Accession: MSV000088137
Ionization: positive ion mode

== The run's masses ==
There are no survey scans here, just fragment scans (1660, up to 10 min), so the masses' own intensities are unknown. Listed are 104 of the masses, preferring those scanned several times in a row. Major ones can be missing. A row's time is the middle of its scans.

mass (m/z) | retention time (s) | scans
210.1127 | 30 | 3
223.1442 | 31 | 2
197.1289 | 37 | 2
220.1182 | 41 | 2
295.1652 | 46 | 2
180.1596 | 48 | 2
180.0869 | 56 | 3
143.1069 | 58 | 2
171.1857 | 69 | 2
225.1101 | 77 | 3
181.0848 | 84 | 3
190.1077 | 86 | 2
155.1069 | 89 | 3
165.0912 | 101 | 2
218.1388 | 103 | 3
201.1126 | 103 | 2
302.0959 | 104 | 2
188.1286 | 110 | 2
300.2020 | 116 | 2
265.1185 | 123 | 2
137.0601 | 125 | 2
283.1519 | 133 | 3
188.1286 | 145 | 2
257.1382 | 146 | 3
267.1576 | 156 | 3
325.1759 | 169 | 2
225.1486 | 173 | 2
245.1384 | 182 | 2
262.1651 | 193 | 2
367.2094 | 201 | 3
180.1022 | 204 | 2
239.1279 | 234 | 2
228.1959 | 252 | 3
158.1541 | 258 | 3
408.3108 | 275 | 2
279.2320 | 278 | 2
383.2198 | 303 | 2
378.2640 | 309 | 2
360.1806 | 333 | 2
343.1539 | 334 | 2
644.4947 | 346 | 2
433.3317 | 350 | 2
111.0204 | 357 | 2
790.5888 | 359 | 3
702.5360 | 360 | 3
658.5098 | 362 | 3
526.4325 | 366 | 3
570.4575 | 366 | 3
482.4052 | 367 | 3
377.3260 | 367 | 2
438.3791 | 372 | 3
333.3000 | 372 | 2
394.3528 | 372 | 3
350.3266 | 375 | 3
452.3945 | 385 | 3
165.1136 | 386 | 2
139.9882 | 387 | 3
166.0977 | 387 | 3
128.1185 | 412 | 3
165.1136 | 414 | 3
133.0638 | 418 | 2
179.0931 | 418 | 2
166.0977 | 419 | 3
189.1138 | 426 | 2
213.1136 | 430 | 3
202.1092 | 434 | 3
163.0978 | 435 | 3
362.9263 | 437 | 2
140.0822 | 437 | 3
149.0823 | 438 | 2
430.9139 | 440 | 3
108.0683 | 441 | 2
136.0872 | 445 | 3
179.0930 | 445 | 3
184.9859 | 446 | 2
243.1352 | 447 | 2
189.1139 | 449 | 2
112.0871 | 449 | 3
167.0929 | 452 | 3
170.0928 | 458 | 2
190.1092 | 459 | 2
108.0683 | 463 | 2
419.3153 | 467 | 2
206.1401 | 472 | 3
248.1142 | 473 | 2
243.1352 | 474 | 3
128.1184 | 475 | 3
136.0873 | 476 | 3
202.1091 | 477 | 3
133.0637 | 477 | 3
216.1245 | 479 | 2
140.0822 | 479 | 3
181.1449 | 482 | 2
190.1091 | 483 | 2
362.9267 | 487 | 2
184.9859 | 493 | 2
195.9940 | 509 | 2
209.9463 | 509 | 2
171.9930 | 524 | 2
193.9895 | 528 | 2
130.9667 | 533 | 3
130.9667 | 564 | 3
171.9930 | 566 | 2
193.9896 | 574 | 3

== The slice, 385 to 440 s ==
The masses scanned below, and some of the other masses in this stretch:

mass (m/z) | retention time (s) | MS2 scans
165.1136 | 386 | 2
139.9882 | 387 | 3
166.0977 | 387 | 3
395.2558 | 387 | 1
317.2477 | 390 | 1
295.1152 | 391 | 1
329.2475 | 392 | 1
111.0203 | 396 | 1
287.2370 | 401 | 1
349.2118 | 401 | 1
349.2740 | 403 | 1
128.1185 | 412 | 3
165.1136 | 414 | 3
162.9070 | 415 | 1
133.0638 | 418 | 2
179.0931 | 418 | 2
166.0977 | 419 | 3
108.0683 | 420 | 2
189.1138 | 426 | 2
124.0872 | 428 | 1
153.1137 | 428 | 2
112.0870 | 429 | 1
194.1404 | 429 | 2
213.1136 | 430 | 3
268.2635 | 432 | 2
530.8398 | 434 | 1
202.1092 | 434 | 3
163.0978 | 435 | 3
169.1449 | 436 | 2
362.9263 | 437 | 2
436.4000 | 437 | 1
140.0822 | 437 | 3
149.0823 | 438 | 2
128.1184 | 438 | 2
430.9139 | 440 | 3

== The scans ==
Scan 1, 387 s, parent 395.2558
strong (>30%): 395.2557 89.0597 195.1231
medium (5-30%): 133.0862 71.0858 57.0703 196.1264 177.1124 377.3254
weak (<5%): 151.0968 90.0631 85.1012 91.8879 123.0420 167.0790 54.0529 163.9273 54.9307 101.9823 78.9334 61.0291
Ion formula probably C19H40O6P+. Estimated probability 0.51.
Assigned peaks: 57.0703 = C4H9+; 71.0858 = C5H11+; 85.1012 = C6H13+; 89.0597 = C4H9O2+; 133.0862 = C6H13O3+; 395.2557 = C19H40O6P+ precursor

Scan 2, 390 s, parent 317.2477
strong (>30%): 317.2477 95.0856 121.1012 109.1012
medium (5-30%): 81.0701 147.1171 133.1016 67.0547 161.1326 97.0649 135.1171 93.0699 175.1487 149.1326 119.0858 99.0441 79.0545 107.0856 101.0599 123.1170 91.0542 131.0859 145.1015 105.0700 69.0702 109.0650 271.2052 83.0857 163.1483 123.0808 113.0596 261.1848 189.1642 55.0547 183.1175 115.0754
Ion formula C21H33O2+; adduct and structure open. Estimated probability 1.00.
Assigned peaks: 55.0547 = C4H7+; 67.0547 = C5H7+; 69.0702 = C5H9+; 79.0545 = C6H7+; 81.0701 = C6H9+; 83.0857 = C6H11+; 91.0542 = C7H7+; 93.0699 = C7H9+; 95.0856 = C7H11+; 97.0649 = C6H9O+; 99.0441 = C5H7O2+; 101.0599 = C5H9O2+; 105.0700 = C8H9+; 107.0856 = C8H11+; 109.0650 = C7H9O+; 109.1012 = C8H13+; 113.0596 = C6H9O2+; 115.0754 = C6H11O2+; 119.0858 = C9H11+; 121.1012 = C9H13+; 123.0808 = C8H11O+; 123.1170 = C9H15+; 131.0859 = C10H11+; 133.1016 = C10H13+; 135.1171 = C10H15+; 145.1015 = C11H13+; 147.1171 = C11H15+; 149.1326 = C11H17+; 161.1326 = C12H17+; 163.1483 = C12H19+; 175.1487 = C13H19+; 189.1642 = C14H21+; 261.1848 = C17H25O2+ (loss of C4H8); 271.2052 = C19H27O+ (loss of C2H6O); 317.2477 = C21H33O2+ precursor

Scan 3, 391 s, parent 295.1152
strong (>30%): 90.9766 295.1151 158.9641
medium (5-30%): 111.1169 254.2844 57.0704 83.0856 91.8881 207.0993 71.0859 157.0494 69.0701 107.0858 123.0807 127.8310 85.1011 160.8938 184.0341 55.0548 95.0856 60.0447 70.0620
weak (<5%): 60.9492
Ion formula probably C13H20NaO6+. Another ion of the same compound would help confirm this.

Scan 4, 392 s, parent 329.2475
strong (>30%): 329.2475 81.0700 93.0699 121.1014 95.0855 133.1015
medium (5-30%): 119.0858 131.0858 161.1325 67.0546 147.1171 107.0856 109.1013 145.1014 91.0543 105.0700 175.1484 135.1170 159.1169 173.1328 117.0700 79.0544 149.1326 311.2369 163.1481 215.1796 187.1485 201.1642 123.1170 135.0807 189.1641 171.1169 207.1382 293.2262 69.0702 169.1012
Ion formula C22H33O2+; adduct and structure open. Estimated probability 1.00.
Assigned peaks: 67.0546 = C5H7+; 69.0702 = C5H9+; 79.0544 = C6H7+; 81.0700 = C6H9+; 91.0543 = C7H7+; 93.0699 = C7H9+; 95.0855 = C7H11+; 105.0700 = C8H9+; 107.0856 = C8H11+; 109.1013 = C8H13+; 117.0700 = C9H9+; 119.0858 = C9H11+; 121.1014 = C9H13+; 123.1170 = C9H15+; 131.0858 = C10H11+; 133.1015 = C10H13+; 135.0807 = C9H11O+; 135.1170 = C10H15+; 145.1014 = C11H13+; 147.1171 = C11H15+; 149.1326 = C11H17+; 159.1169 = C12H15+; 161.1325 = C12H17+; 163.1481 = C12H19+; 169.1012 = C13H13+; 171.1169 = C13H15+; 173.1328 = C13H17+; 175.1484 = C13H19+; 187.1485 = C14H19+; 189.1641 = C14H21+; 201.1642 = C15H21+; 207.1382 = C13H19O2+; 215.1796 = C16H23+; 293.2262 = C22H29+ (loss of 2 H2O); 311.2369 = C22H31O+ (loss of H2O); 329.2475 = C22H33O2+ precursor

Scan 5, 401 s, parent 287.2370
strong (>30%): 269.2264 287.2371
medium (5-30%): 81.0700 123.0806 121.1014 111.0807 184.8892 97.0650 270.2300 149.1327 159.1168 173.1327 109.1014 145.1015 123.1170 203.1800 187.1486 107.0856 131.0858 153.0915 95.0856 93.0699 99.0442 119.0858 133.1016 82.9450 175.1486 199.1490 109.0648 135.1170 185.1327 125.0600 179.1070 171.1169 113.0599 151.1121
Ion formula C20H31O+; adduct and structure open. Estimated probability 1.00.
Assigned peaks: 81.0700 = C6H9+; 93.0699 = C7H9+; 95.0856 = C7H11+; 97.0650 = C6H9O+; 107.0856 = C8H11+; 109.0648 = C7H9O+; 109.1014 = C8H13+; 111.0807 = C7H11O+; 119.0858 = C9H11+; 121.1014 = C9H13+; 123.0806 = C8H11O+; 123.1170 = C9H15+; 131.0858 = C10H11+; 133.1016 = C10H13+; 135.1170 = C10H15+; 145.1015 = C11H13+; 149.1327 = C11H17+; 151.1121 = C10H15O+; 159.1168 = C12H15+; 171.1169 = C13H15+; 173.1327 = C13H17+; 175.1486 = C13H19+; 185.1327 = C14H17+; 187.1486 = C14H19+; 199.1490 = C15H19+ (loss of C5H12O); 203.1800 = C15H23+ (loss of C5H8O); 269.2264 = C20H29+ (loss of H2O); 287.2371 = C20H31O+ precursor

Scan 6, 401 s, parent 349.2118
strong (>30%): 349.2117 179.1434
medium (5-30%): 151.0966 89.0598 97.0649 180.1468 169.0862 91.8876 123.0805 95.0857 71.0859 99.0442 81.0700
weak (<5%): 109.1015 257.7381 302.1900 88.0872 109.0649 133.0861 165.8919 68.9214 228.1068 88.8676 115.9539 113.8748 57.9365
Low-mass fragments fit 151.0966 C6H15O4+, 133.0861 C6H13O3+, 123.0805 C8H11O+, 109.1015 C8H13+, 109.0649 C7H9O+, 99.0442 C5H7O2+, 97.0649 C6H9O+, 95.0857 C7H11+, 89.0598 C4H9O2+, 88.0872 C3H10N3+, 81.0700 C6H9+, 71.0859 C5H11+. Tentative formulas, best first: C19H29N2O4+, score 0.19. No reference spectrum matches.

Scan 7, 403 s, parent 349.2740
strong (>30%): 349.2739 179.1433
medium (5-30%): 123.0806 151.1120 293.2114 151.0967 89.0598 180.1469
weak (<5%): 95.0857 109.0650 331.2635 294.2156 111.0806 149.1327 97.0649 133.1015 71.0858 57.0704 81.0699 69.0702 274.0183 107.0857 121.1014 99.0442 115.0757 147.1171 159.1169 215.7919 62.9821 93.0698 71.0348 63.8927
Ion formula C22H37O3+; adduct and structure open. Estimated probability 1.00.
Assigned peaks: 57.0704 = C4H9+; 69.0702 = C5H9+; 71.0858 = C5H11+; 81.0699 = C6H9+; 95.0857 = C7H11+; 97.0649 = C6H9O+; 99.0442 = C5H7O2+; 107.0857 = C8H11+; 109.0650 = C7H9O+; 111.0806 = C7H11O+; 115.0757 = C6H11O2+; 121.1014 = C9H13+; 123.0806 = C8H11O+; 133.1015 = C10H13+; 147.1171 = C11H15+; 149.1327 = C11H17+; 151.1120 = C10H15O+; 159.1169 = C12H15+; 179.1433 = C12H19O+; 293.2114 = C18H29O3+ (loss of C4H8); 331.2635 = C22H35O2+ (loss of H2O); 349.2739 = C22H37O3+ precursor

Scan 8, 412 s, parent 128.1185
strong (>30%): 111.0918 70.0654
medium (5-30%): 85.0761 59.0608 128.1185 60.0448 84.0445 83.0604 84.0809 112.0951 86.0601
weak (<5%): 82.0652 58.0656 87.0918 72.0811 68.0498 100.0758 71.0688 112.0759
Ion formula C6H14N3+; adduct and structure open. Estimated probability 1.00.
Assigned peaks: 58.0656 = C3H8N+ (loss of C3H6N2); 59.0608 = C2H7N2+ (loss of C4H7N); 70.0654 = C4H8N+ (loss of C2H6N2); 82.0652 = C5H8N+ (loss of CH6N2); 83.0604 = C4H7N2+ (loss of C2H7N); 84.0809 = C5H10N+ (loss of CH4N2); 85.0761 = C4H9N2+ (loss of C2H5N); 111.0918 = C6H11N2+ (loss of NH3); 128.1185 = C6H14N3+ precursor
Possible structures for C6H13N3 [M+H]+ (probability): 2-(2-methyl-4,5-dihydroimidazol-1-yl)ethanamine, CC1=NCCN1CCN 0.10; none of these 0.90

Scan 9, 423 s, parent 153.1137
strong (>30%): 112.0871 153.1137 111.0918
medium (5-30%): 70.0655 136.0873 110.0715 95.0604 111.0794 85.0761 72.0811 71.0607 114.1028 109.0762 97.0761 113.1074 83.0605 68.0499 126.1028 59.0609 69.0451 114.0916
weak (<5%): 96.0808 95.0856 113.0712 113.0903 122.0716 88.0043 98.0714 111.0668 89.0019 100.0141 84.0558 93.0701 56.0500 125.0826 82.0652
Ion formula C7H13N4+; adduct and structure open. Estimated probability 1.00.
Assigned peaks: 59.0609 = C2H7N2+ (loss of C5H6N2); 68.0499 = C4H6N+ (loss of C3H7N3); 69.0451 = C3H5N2+ (loss of C4H8N2); 70.0655 = C4H8N+ (loss of C3H5N3); 71.0607 = C3H7N2+ (loss of C4H6N2); 72.0811 = C4H10N+ (loss of C3H3N3); 83.0605 = C4H7N2+ (loss of C3H6N2); 85.0761 = C4H9N2+ (loss of C3H4N2); 95.0604 = C5H7N2+ (loss of C2H6N2); 96.0808 = C6H10N+ (loss of CH3N3); 97.0761 = C5H9N2+ (loss of C2H4N2); 109.0762 = C6H9N2+ (loss of CH4N2); 110.0715 = C5H8N3+ (loss of C2H5N); 111.0918 = C6H11N2+ (loss of CH2N2); 112.0871 = C5H10N3+ (loss of C2H3N); 113.1074 = C6H13N2+ (loss of CN2); 114.1028 = C5H12N3+ (loss of C2HN); 126.1028 = C6H12N3+ (loss of HCN); 136.0873 = C7H10N3+ (loss of NH3); 153.1137 = C7H13N4+ precursor

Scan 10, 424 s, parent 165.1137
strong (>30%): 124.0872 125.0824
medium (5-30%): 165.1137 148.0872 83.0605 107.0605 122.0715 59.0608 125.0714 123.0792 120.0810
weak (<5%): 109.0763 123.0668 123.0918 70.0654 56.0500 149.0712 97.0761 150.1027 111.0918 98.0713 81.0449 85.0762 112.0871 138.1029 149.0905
Ion formula C8H13N4+; adduct and structure open. Estimated probability 1.00.
Assigned peaks: 59.0608 = C2H7N2+; 83.0605 = C4H7N2+ (loss of C4H6N2); 107.0605 = C6H7N2+ (loss of C2H6N2); 109.0763 = C6H9N2+ (loss of C2H4N2); 122.0715 = C6H8N3+ (loss of C2H5N); 124.0872 = C6H10N3+ (loss of C2H3N); 125.0824 = C5H9N4+ (loss of C3H4); 148.0872 = C8H10N3+ (loss of NH3); 165.1137 = C8H13N4+ precursor

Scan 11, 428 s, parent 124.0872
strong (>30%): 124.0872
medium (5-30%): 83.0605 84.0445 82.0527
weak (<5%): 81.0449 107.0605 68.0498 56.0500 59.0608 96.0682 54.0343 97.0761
Ion formula C6H10N3+; adduct and structure open. Estimated probability 1.00.
Assigned peaks: 54.0343 = C3H4N+ (loss of C3H6N2); 56.0500 = C3H6N+ (loss of C3H4N2); 59.0608 = C2H7N2+ (loss of C4H3N); 68.0498 = C4H6N+ (loss of C2H4N2); 81.0449 = C4H5N2+ (loss of C2H5N); 83.0605 = C4H7N2+ (loss of C2H3N); 97.0761 = C5H9N2+ (loss of HCN); 107.0605 = C6H7N2+ (loss of NH3); 124.0872 = C6H10N3+ precursor

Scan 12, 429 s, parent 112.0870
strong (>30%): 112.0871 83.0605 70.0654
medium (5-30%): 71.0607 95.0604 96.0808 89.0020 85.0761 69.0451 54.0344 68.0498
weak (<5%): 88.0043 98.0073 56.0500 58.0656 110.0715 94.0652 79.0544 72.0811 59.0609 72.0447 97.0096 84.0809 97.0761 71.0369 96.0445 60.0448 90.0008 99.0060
Ion formula C5H10N3+; adduct and structure open. Estimated probability 1.00.
Assigned peaks: 54.0344 = C3H4N+ (loss of C2H6N2); 56.0500 = C3H6N+ (loss of C2H4N2); 58.0656 = C3H8N+ (loss of C2H2N2); 59.0609 = C2H7N2+ (loss of C3H3N); 68.0498 = C4H6N+ (loss of CH4N2); 69.0451 = C3H5N2+ (loss of C2H5N); 70.0654 = C4H8N+ (loss of CH2N2); 71.0607 = C3H7N2+ (loss of C2H3N); 72.0811 = C4H10N+ (loss of CN2); 83.0605 = C4H7N2+ (loss of CH3N); 85.0761 = C4H9N2+ (loss of HCN); 95.0604 = C5H7N2+ (loss of NH3); 112.0871 = C5H10N3+ precursor

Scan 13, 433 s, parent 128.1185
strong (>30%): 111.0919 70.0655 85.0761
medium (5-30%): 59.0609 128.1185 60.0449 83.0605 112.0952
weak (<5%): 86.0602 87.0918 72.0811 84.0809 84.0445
Ion formula C6H14N3+; adduct and structure open. Estimated probability 1.00.
Assigned peaks: 59.0609 = C2H7N2+ (loss of C4H7N); 70.0655 = C4H8N+ (loss of C2H6N2); 83.0605 = C4H7N2+ (loss of C2H7N); 85.0761 = C4H9N2+ (loss of C2H5N); 111.0919 = C6H11N2+ (loss of NH3); 128.1185 = C6H14N3+ precursor
Possible structures for C6H13N3 [M+H]+ (probability): 2-(2-methyl-4,5-dihydroimidazol-1-yl)ethanamine, CC1=NCCN1CCN 0.10; none of these 0.90

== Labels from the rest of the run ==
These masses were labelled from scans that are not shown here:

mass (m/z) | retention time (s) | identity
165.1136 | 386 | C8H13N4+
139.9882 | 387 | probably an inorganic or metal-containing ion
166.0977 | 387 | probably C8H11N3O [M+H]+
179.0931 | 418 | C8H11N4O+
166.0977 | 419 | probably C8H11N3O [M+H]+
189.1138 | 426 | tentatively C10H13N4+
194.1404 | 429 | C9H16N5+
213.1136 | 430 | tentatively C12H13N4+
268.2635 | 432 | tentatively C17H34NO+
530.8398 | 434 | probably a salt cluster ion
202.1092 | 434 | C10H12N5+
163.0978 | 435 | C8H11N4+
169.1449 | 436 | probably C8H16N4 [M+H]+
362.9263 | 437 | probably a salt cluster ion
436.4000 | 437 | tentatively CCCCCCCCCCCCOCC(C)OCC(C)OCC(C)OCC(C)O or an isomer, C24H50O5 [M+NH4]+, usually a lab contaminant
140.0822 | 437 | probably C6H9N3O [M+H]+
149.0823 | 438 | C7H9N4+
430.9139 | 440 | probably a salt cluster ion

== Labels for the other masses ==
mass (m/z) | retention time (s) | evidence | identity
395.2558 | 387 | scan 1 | tentatively C19H40O6P+
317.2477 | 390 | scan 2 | C21H33O2+
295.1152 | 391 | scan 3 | tentatively C13H20NaO6+
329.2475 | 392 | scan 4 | C22H33O2+
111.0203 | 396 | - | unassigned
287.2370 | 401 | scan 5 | C20H31O+
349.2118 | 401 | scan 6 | unassigned
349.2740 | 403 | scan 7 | C22H37O3+
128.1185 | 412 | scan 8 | C6H14N3+
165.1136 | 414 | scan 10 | C8H13N4+
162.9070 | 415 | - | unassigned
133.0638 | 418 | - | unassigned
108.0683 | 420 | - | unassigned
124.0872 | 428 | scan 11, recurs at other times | C6H10N3+ (perhaps background, or a peak's tail)
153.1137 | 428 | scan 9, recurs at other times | C7H13N4+ (perhaps background, or a peak's tail)
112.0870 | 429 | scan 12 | C5H10N3+
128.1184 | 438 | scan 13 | C6H14N3+